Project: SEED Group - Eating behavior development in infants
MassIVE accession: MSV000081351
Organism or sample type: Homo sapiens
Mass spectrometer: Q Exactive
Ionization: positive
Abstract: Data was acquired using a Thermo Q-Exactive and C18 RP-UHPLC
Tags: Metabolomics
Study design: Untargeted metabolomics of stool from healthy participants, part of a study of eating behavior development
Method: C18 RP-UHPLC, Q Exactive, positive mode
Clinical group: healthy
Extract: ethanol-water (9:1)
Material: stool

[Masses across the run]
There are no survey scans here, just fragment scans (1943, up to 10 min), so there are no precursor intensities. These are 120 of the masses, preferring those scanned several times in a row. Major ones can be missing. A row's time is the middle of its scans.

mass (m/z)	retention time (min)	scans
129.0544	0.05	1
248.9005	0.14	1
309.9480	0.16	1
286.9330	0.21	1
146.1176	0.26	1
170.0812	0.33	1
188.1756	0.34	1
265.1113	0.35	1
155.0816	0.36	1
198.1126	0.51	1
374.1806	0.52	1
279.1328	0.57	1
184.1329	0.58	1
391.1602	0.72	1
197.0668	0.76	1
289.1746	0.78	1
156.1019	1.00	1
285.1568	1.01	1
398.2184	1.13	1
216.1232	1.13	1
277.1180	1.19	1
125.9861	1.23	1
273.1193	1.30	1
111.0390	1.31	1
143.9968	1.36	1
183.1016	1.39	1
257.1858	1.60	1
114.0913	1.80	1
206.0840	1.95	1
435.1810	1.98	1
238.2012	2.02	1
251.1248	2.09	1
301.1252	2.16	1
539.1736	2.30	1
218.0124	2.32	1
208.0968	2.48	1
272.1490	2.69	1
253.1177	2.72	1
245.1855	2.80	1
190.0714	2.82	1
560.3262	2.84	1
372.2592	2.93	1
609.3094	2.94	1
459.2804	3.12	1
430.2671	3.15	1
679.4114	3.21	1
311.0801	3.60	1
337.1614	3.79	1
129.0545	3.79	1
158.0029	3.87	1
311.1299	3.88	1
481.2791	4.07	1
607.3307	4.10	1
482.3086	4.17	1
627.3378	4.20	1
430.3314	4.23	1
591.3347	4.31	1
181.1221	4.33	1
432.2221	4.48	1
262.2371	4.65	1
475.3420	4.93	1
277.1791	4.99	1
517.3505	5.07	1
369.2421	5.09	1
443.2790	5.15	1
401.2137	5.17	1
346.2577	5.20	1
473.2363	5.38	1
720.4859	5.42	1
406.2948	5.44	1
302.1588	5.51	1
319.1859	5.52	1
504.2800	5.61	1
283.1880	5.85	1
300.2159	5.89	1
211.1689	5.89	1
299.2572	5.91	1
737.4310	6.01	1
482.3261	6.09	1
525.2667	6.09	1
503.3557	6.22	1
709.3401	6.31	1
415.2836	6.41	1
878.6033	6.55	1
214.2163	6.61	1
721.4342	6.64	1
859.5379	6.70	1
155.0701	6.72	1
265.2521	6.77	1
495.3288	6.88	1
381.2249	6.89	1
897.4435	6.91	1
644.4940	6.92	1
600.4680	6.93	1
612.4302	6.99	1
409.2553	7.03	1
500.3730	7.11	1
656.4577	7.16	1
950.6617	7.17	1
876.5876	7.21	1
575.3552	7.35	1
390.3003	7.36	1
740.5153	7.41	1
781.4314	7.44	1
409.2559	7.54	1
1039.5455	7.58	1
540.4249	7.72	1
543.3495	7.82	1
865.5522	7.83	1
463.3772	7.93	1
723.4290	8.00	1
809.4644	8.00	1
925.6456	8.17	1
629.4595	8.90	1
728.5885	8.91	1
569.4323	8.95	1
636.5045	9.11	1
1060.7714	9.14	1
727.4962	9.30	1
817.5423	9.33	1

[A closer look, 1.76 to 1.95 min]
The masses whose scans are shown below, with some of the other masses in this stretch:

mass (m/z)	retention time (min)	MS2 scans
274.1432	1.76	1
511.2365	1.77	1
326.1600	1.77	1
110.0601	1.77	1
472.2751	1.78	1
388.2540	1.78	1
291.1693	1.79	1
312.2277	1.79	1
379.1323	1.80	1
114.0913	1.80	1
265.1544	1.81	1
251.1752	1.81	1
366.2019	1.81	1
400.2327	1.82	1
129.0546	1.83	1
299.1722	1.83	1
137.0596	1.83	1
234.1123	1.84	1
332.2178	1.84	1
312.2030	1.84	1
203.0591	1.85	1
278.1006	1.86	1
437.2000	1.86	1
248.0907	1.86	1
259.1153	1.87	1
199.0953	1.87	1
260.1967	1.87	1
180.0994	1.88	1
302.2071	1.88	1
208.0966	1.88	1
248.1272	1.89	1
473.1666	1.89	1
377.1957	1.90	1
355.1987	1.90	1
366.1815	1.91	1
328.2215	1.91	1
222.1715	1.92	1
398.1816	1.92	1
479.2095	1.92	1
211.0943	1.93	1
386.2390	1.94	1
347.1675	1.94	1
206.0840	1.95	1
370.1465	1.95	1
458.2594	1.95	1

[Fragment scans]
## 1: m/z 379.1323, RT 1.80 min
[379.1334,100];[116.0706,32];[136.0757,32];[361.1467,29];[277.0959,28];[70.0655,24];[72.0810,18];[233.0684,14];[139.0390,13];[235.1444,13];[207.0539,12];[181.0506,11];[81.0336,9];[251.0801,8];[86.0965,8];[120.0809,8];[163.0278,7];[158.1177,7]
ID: Small ions: 139.0390 C7H7O3+, 116.0706 C5H10NO2+, 81.0336 C5H5O+, 72.0810 C4H10N+, 70.0655 C4H8N+. Commonly read as 70.0655 (proline immonium), though other structures fit. No confident formula. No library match.

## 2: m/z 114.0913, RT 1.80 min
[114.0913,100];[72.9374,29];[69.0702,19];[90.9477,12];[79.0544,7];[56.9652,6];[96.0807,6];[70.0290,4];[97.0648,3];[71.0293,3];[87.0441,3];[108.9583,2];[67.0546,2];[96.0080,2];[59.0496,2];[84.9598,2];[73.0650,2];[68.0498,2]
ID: Precursor loses NH3 to 97.0648, H2O to 96.0807, H2O + NH3 to 79.0544, CH3NO to 69.0702. The ion is C6H12NO+.

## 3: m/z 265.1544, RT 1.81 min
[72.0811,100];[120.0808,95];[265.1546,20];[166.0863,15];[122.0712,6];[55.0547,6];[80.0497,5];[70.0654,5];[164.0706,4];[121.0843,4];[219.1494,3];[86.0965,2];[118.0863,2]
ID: Fragment formulas: 166.0863 C9H12NO2+, 120.0808 C8H10N+, 72.0811 C4H10N+. [M+H]+, C14H20N2O3, CC(C)C(N)C(=O)NC(Cc1ccccc1)C(=O)O, Valylphenylalanine [level 2]

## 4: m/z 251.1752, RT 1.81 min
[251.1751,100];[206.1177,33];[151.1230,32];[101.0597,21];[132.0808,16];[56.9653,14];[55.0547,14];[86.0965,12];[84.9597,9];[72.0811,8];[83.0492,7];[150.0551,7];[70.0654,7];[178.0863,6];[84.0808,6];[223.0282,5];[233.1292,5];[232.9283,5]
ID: Precursor loses C2H7N to 206.1177. Fragment formulas: 206.1177 C12H16NO2+, 151.1230 C9H15N2+, 132.0808 C9H10N+, 101.0597 C5H9O2+. Tentative composition C14H23N2O2+.

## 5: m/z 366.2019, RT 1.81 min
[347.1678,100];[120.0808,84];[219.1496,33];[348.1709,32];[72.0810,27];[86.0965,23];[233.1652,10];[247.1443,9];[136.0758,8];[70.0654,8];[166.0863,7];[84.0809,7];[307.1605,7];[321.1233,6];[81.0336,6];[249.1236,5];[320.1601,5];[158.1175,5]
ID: Assigned product ions: 219.1496 C13H19N2O+, 120.0808 C8H10N+. Likely formula C18H27N3O5 ([M+H]+, ion C18H28N3O5+).

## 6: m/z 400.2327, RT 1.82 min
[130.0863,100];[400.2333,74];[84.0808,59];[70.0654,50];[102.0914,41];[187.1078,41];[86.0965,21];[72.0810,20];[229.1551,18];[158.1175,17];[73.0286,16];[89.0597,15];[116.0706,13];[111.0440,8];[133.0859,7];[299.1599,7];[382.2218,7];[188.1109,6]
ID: Small ions: 130.0863 C6H12NO2+, 86.0965 C5H12N+, 84.0808 C5H10N+, 72.0810 C4H10N+, 70.0654 C4H8N+. Commonly read as 86.0965 (leucine or isoleucine immonium), 84.0808 (lysine or pipecolate immonium), 70.0654 (proline immonium), though other structures fit. No confident formula. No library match.

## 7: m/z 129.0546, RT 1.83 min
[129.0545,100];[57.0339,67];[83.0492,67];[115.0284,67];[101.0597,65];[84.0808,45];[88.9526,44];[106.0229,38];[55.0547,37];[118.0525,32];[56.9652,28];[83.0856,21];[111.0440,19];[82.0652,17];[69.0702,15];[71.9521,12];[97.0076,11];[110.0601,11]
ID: Precursor loses H2O to 111.0440, CO to 101.0597, CH2O2 to 83.0492, C2H2O3 to 55.0547. Small ions: 83.0492 C5H7O+, 69.0702 C5H9+, 57.0339 C3H5O+, 55.0547 C4H7+. No confident formula. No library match.

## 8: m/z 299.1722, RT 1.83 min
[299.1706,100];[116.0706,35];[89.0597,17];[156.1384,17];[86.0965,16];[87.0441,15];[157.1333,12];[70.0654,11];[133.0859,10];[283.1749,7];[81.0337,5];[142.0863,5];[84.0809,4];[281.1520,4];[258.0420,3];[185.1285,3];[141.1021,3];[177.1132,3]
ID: Small ions: 156.1384 C9H18NO+, 116.0706 C5H10NO2+, 89.0597 C4H9O2+, 87.0441 C4H7O2+, 86.0965 C5H12N+. Commonly read as 89.0597 (polyethylene glycol unit), 86.0965 (leucine or isoleucine immonium), though other structures fit. No confident formula. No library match.

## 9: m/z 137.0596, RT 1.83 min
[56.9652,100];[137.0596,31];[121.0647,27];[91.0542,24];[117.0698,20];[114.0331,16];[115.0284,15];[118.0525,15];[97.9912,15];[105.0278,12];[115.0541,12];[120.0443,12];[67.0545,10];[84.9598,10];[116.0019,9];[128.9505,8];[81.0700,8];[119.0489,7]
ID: Precursor loses CH2O2 to 91.0542. Peaks explained: 119.0489 C8H7O+, 91.0542 C7H7+, 81.0700 C6H9+, 67.0545 C5H7+. Likely formula C8H8O2 ([M+H]+, ion C8H9O2+). Much of the strong signal is not assigned to this ion.

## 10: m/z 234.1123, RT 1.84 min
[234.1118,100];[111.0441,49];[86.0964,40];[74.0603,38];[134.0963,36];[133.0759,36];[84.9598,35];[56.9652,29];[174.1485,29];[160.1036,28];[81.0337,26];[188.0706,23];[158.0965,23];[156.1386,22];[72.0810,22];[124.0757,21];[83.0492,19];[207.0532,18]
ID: Precursor loses C2H6O to 188.0706. Assigned ions: 111.0441 C6H7O2+, 86.0964 C5H12N+, 74.0603 C3H8NO+. Likely formula C13H15NO3 ([M+H]+, ion C13H16NO3+).

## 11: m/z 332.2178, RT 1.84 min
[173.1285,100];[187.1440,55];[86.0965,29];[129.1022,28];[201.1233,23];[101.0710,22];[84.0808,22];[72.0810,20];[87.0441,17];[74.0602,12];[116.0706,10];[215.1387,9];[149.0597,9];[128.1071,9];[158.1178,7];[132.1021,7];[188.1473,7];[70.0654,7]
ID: Peaks explained: 187.1440 C9H19N2O2+, 173.1285 C8H17N2O2+, 129.1022 C6H13N2O+, 86.0965 C5H12N+. Likely formula C15H29N3O5 ([M+H]+, ion C15H30N3O5+).
Possible structures for C15H29N3O5 [M+H]+ (probability):
Thr-Val-Leu, CC(C)CC(NC(=O)C(NC(=O)C(N)C(C)O)C(C)C)C(=O)O: 20%
Thr-Val-Ile, CCC(C)C(NC(=O)C(NC(=O)C(N)C(C)O)C(C)C)C(=O)O: 14%
none of these: 66%

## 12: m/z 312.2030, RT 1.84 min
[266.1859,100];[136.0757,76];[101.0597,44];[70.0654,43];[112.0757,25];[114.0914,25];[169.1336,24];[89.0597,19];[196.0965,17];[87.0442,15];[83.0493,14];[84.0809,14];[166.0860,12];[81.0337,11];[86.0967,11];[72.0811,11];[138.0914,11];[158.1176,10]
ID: Tentative composition C13H30NO7+. A better scan would help confirm this.

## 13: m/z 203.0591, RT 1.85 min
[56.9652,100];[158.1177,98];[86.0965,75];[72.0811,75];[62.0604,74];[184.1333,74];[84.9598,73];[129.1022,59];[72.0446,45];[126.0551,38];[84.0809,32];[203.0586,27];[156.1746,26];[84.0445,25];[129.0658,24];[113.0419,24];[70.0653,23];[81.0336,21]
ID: Small ions: 126.0551 C6H8NO2+, 86.0965 C5H12N+, 72.0811 C4H10N+, 72.0446 C3H6NO+, 62.0604 C2H8NO+. Commonly read as 86.0965 (leucine or isoleucine immonium), though other structures fit. No confident formula. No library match.

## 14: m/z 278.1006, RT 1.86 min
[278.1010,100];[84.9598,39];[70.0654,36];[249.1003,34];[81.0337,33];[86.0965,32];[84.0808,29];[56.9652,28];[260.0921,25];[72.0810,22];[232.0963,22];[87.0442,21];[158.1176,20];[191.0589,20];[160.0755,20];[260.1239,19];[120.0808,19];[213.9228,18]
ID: Precursor loses CH2O2 to 232.0963. Tentative composition C12H17NNaO5+. Another ion of the same compound would help confirm this.

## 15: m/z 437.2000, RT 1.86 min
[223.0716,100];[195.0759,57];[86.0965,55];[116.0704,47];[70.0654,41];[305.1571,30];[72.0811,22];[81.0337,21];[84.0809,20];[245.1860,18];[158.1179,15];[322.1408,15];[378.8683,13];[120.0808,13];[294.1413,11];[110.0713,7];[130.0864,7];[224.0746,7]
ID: Precursor loses C5H8O4 to 305.1571. Small ions: 116.0704 C5H10NO2+, 86.0965 C5H12N+, 81.0337 C5H5O+, 72.0811 C4H10N+, 70.0654 C4H8N+. Commonly read as 86.0965 (leucine or isoleucine immonium), 70.0654 (proline immonium), though other structures fit. No confident formula. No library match.

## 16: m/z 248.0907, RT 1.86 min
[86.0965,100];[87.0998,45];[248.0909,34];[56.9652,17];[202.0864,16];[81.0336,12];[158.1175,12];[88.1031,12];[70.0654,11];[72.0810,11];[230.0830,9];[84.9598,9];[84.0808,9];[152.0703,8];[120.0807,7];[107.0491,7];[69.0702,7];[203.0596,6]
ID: Precursor loses CH2O2 to 202.0864. Peaks explained: 202.0864 C12H12NO2+, 152.0703 C8H10NO2+, 120.0807 C8H10N+, 84.0808 C5H10N+, 81.0336 C5H5O+, 70.0654 C4H8N+. Tentative composition C13H14NO4+.

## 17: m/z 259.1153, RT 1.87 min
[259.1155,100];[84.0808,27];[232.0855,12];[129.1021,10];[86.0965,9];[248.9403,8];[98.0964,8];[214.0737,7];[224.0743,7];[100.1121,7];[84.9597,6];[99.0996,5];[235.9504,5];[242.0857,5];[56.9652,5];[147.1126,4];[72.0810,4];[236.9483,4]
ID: Small ions: 147.1126 C6H15N2O2+, 100.1121 C6H14N+, 98.0964 C6H12N+, 86.0965 C5H12N+, 84.0808 C5H10N+. Commonly read as 86.0965 (leucine or isoleucine immonium), 84.0808 (lysine or pipecolate immonium), though other structures fit. No confident formula. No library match.

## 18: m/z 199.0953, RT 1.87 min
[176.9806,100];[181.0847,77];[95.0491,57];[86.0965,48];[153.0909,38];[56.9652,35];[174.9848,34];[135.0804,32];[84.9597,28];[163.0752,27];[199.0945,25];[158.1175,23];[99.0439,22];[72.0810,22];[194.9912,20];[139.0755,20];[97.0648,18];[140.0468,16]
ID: Precursor loses H2O to 181.0847, 2 H2O to 163.0752, CH2O2 to 153.0909, CH2O2 + H2O to 135.0804. No confident formula. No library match.

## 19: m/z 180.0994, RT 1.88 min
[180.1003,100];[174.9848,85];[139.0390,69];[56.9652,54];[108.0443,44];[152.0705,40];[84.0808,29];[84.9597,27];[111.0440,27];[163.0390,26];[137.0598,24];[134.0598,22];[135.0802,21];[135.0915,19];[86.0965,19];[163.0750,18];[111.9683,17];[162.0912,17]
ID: Tentative composition C8H15NNaO2+. Another ion of the same compound would help confirm this. Much of the strong signal is not assigned to this ion.

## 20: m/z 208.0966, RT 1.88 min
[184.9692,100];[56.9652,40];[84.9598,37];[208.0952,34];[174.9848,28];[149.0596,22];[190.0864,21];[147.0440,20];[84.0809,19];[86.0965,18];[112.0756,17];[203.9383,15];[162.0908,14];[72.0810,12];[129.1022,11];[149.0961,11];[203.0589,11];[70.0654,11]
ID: Precursor loses H2O to 190.0864, CH2O2 to 162.0908. Peaks explained: 190.0864 C11H12NO2+, 149.0596 C9H9O2+, 147.0440 C9H7O2+. Tentative composition C11H14NO3+.

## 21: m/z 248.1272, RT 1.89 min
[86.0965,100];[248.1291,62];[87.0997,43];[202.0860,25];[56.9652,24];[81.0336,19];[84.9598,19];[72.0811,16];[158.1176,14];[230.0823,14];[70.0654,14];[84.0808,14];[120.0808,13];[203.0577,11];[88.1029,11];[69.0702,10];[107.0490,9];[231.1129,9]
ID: Precursor loses C2H6O to 202.0860. Fragments: 202.0860 C12H12NO2+, 86.0965 C5H12N+, 81.0336 C5H5O+, 72.0811 C4H10N+. Tentative composition C14H18NO3+.

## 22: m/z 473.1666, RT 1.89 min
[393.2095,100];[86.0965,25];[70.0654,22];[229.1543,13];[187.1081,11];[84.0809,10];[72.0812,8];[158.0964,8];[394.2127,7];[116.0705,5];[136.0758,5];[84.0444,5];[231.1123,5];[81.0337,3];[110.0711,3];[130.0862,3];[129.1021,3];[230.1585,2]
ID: Precursor loses SO3 to 393.2095. Small ions: 158.0964 C11H12N+, 86.0965 C5H12N+, 84.0809 C5H10N+, 72.0812 C4H10N+, 70.0654 C4H8N+. Commonly read as 86.0965 (leucine or isoleucine immonium), 70.0654 (proline immonium), though other structures fit. No confident formula. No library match.

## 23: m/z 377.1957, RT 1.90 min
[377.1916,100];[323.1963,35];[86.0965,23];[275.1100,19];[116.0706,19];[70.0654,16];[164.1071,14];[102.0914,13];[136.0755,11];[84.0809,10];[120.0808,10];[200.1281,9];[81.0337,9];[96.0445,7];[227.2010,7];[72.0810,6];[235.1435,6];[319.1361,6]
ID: Small ions: 164.1071 C10H14NO+, 116.0706 C5H10NO2+, 86.0965 C5H12N+, 84.0809 C5H10N+, 70.0654 C4H8N+. Commonly read as 86.0965 (leucine or isoleucine immonium), 84.0809 (lysine or pipecolate immonium), 70.0654 (proline immonium), though other structures fit. No confident formula. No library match.

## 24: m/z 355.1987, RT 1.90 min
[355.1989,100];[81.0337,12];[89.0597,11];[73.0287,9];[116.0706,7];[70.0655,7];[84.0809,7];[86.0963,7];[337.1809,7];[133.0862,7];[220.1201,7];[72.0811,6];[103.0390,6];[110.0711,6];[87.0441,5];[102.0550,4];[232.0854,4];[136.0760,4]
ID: Small ions: 116.0706 C5H10NO2+, 89.0597 C4H9O2+, 81.0337 C5H5O+, 73.0287 C3H5O2+, 70.0655 C4H8N+. Commonly read as 89.0597 (polyethylene glycol unit), 70.0655 (proline immonium), though other structures fit. No confident formula. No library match.

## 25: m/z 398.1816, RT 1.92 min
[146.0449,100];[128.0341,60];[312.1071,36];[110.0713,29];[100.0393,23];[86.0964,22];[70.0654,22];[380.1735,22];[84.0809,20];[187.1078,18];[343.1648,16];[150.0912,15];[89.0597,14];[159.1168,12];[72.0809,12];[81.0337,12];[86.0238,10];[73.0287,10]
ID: Small ions: 128.0341 C5H6NO3+, 100.0393 C4H6NO2+, 86.0964 C5H12N+, 84.0809 C5H10N+, 70.0654 C4H8N+. Commonly read as 86.0964 (leucine or isoleucine immonium), 84.0809 (lysine or pipecolate immonium), 70.0654 (proline immonium), though other structures fit. No confident formula. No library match.

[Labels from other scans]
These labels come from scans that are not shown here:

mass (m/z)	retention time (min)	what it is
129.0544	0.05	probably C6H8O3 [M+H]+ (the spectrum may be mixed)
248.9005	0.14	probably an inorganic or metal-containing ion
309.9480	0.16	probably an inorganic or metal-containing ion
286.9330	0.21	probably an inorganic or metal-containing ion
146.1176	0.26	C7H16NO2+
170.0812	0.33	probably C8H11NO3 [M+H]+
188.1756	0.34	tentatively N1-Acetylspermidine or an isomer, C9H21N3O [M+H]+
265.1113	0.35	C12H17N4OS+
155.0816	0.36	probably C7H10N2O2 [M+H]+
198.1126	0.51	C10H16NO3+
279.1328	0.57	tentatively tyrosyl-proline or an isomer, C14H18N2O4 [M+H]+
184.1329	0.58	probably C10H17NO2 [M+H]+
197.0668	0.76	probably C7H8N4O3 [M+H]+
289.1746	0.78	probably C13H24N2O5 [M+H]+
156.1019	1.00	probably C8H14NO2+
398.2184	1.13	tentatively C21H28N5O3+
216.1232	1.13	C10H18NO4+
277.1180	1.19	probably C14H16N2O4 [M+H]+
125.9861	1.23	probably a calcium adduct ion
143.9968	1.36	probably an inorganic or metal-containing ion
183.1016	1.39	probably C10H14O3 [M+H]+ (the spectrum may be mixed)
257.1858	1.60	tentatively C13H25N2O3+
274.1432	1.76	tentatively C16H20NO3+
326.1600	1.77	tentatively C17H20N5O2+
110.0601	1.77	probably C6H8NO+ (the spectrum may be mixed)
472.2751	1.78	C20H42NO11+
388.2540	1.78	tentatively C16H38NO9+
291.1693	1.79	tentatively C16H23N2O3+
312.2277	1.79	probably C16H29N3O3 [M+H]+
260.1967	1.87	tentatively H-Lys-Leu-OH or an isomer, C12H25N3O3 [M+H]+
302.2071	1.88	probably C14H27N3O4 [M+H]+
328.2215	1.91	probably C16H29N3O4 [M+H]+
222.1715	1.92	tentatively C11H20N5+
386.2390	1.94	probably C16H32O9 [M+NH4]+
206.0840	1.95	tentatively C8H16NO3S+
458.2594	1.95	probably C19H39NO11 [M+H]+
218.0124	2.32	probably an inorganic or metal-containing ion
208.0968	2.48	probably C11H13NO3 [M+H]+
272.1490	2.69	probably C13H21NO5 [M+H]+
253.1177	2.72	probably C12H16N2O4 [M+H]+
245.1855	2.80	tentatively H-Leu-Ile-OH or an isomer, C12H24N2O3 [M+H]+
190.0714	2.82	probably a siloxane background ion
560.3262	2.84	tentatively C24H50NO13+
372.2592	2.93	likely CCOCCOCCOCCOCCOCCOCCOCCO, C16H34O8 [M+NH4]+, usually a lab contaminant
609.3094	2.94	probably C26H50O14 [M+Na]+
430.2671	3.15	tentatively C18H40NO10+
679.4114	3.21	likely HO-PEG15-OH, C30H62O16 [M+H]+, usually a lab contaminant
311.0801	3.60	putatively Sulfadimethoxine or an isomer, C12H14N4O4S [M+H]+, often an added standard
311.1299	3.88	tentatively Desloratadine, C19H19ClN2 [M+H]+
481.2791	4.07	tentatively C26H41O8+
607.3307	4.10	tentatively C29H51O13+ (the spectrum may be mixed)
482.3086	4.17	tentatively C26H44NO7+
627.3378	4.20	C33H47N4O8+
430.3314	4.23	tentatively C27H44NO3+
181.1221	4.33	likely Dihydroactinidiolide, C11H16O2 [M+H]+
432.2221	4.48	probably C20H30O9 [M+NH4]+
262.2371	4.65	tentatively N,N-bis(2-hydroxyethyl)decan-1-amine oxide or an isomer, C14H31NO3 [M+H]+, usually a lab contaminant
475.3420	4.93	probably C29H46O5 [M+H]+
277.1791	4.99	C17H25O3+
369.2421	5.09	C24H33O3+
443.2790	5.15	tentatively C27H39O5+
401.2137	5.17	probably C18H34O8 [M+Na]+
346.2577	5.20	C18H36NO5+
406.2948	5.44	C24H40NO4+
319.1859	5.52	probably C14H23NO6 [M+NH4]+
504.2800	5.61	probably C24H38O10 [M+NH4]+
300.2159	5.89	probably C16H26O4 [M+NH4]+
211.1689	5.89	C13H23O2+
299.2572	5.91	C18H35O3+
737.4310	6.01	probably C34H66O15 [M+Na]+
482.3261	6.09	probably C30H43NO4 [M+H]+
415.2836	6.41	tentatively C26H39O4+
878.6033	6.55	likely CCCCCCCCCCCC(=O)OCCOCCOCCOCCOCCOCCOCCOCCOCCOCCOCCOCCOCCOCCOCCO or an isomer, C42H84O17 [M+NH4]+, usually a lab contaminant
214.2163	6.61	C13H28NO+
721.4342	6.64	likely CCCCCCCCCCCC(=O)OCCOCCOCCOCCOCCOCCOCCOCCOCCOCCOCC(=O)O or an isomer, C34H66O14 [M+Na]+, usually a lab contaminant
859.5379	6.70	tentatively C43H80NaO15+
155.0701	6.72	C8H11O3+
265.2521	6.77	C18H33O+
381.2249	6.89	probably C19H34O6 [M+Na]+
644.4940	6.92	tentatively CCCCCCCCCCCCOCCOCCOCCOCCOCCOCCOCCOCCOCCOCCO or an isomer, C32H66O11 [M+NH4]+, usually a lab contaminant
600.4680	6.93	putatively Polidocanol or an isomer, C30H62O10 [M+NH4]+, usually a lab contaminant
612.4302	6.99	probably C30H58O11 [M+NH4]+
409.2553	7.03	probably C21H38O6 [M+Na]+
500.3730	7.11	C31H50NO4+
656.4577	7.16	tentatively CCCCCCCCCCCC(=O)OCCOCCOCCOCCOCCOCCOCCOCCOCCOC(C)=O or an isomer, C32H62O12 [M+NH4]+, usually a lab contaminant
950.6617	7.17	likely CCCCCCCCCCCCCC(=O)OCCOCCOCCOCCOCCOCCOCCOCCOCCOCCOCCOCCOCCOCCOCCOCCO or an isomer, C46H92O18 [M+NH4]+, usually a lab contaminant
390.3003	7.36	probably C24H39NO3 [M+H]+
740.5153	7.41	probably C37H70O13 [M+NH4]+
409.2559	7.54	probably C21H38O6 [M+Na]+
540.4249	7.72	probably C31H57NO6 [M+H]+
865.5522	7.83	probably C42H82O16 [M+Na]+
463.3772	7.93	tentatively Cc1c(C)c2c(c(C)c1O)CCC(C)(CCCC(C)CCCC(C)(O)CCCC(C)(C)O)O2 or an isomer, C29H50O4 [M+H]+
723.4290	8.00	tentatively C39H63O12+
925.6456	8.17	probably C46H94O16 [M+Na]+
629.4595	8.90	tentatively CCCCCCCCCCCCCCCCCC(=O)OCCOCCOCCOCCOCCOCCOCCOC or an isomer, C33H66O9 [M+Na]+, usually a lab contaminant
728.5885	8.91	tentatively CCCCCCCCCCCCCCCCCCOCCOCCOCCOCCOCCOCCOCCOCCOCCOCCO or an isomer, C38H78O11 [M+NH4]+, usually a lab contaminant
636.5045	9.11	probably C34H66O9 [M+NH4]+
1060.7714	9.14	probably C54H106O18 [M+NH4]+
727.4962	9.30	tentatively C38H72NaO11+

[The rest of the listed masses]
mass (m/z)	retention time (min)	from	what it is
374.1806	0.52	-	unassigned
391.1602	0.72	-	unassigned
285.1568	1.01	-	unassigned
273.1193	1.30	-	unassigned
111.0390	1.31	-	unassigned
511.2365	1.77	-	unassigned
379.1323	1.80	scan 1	unassigned
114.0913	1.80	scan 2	probably C6H12NO+
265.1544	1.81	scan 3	putatively Valylphenylalanine, C14H20N2O3 [M+H]+
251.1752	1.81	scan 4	tentatively C14H23N2O2+
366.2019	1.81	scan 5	probably C18H27N3O5 [M+H]+
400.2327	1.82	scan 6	unassigned
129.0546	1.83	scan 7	unassigned
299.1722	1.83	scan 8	unassigned
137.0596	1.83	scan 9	probably C8H8O2 [M+H]+ (the spectrum may be mixed)
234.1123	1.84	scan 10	probably C13H15NO3 [M+H]+
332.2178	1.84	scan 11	probably C15H29N3O5 [M+H]+
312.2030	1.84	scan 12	tentatively C13H30NO7+
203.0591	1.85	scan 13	unassigned
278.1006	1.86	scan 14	tentatively C12H17NNaO5+
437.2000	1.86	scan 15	unassigned
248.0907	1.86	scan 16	tentatively C13H14NO4+
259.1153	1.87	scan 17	unassigned
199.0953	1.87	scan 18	unassigned
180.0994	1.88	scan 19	tentatively C8H15NNaO2+ (the spectrum may be mixed)
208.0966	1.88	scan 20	tentatively C11H14NO3+
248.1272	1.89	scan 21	tentatively C14H18NO3+
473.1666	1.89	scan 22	unassigned
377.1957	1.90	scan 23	unassigned
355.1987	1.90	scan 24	unassigned
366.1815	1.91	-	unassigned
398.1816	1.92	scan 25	unassigned
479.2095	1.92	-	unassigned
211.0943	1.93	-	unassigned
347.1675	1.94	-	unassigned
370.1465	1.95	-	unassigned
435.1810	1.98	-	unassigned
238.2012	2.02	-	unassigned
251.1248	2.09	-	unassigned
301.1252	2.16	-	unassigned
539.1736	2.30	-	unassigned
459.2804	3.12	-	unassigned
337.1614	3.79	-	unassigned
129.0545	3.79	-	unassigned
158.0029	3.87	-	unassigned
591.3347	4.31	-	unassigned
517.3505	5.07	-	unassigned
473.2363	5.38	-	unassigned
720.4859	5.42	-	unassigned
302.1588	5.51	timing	probably [M+H]+ of the molecule that gives 319.1859 (C14H23NO6)
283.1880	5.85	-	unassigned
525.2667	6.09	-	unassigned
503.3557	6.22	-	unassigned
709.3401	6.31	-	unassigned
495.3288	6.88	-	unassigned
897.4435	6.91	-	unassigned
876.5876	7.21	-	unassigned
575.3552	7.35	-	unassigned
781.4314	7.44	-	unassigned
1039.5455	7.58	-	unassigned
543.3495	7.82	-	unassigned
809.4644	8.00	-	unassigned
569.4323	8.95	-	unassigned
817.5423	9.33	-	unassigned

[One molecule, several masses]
- At 5.52 min, 2 masses probably come from one molecule, C14H23NO6: 319.1859 [M+NH4]+ and 302.1588 [M+H]+.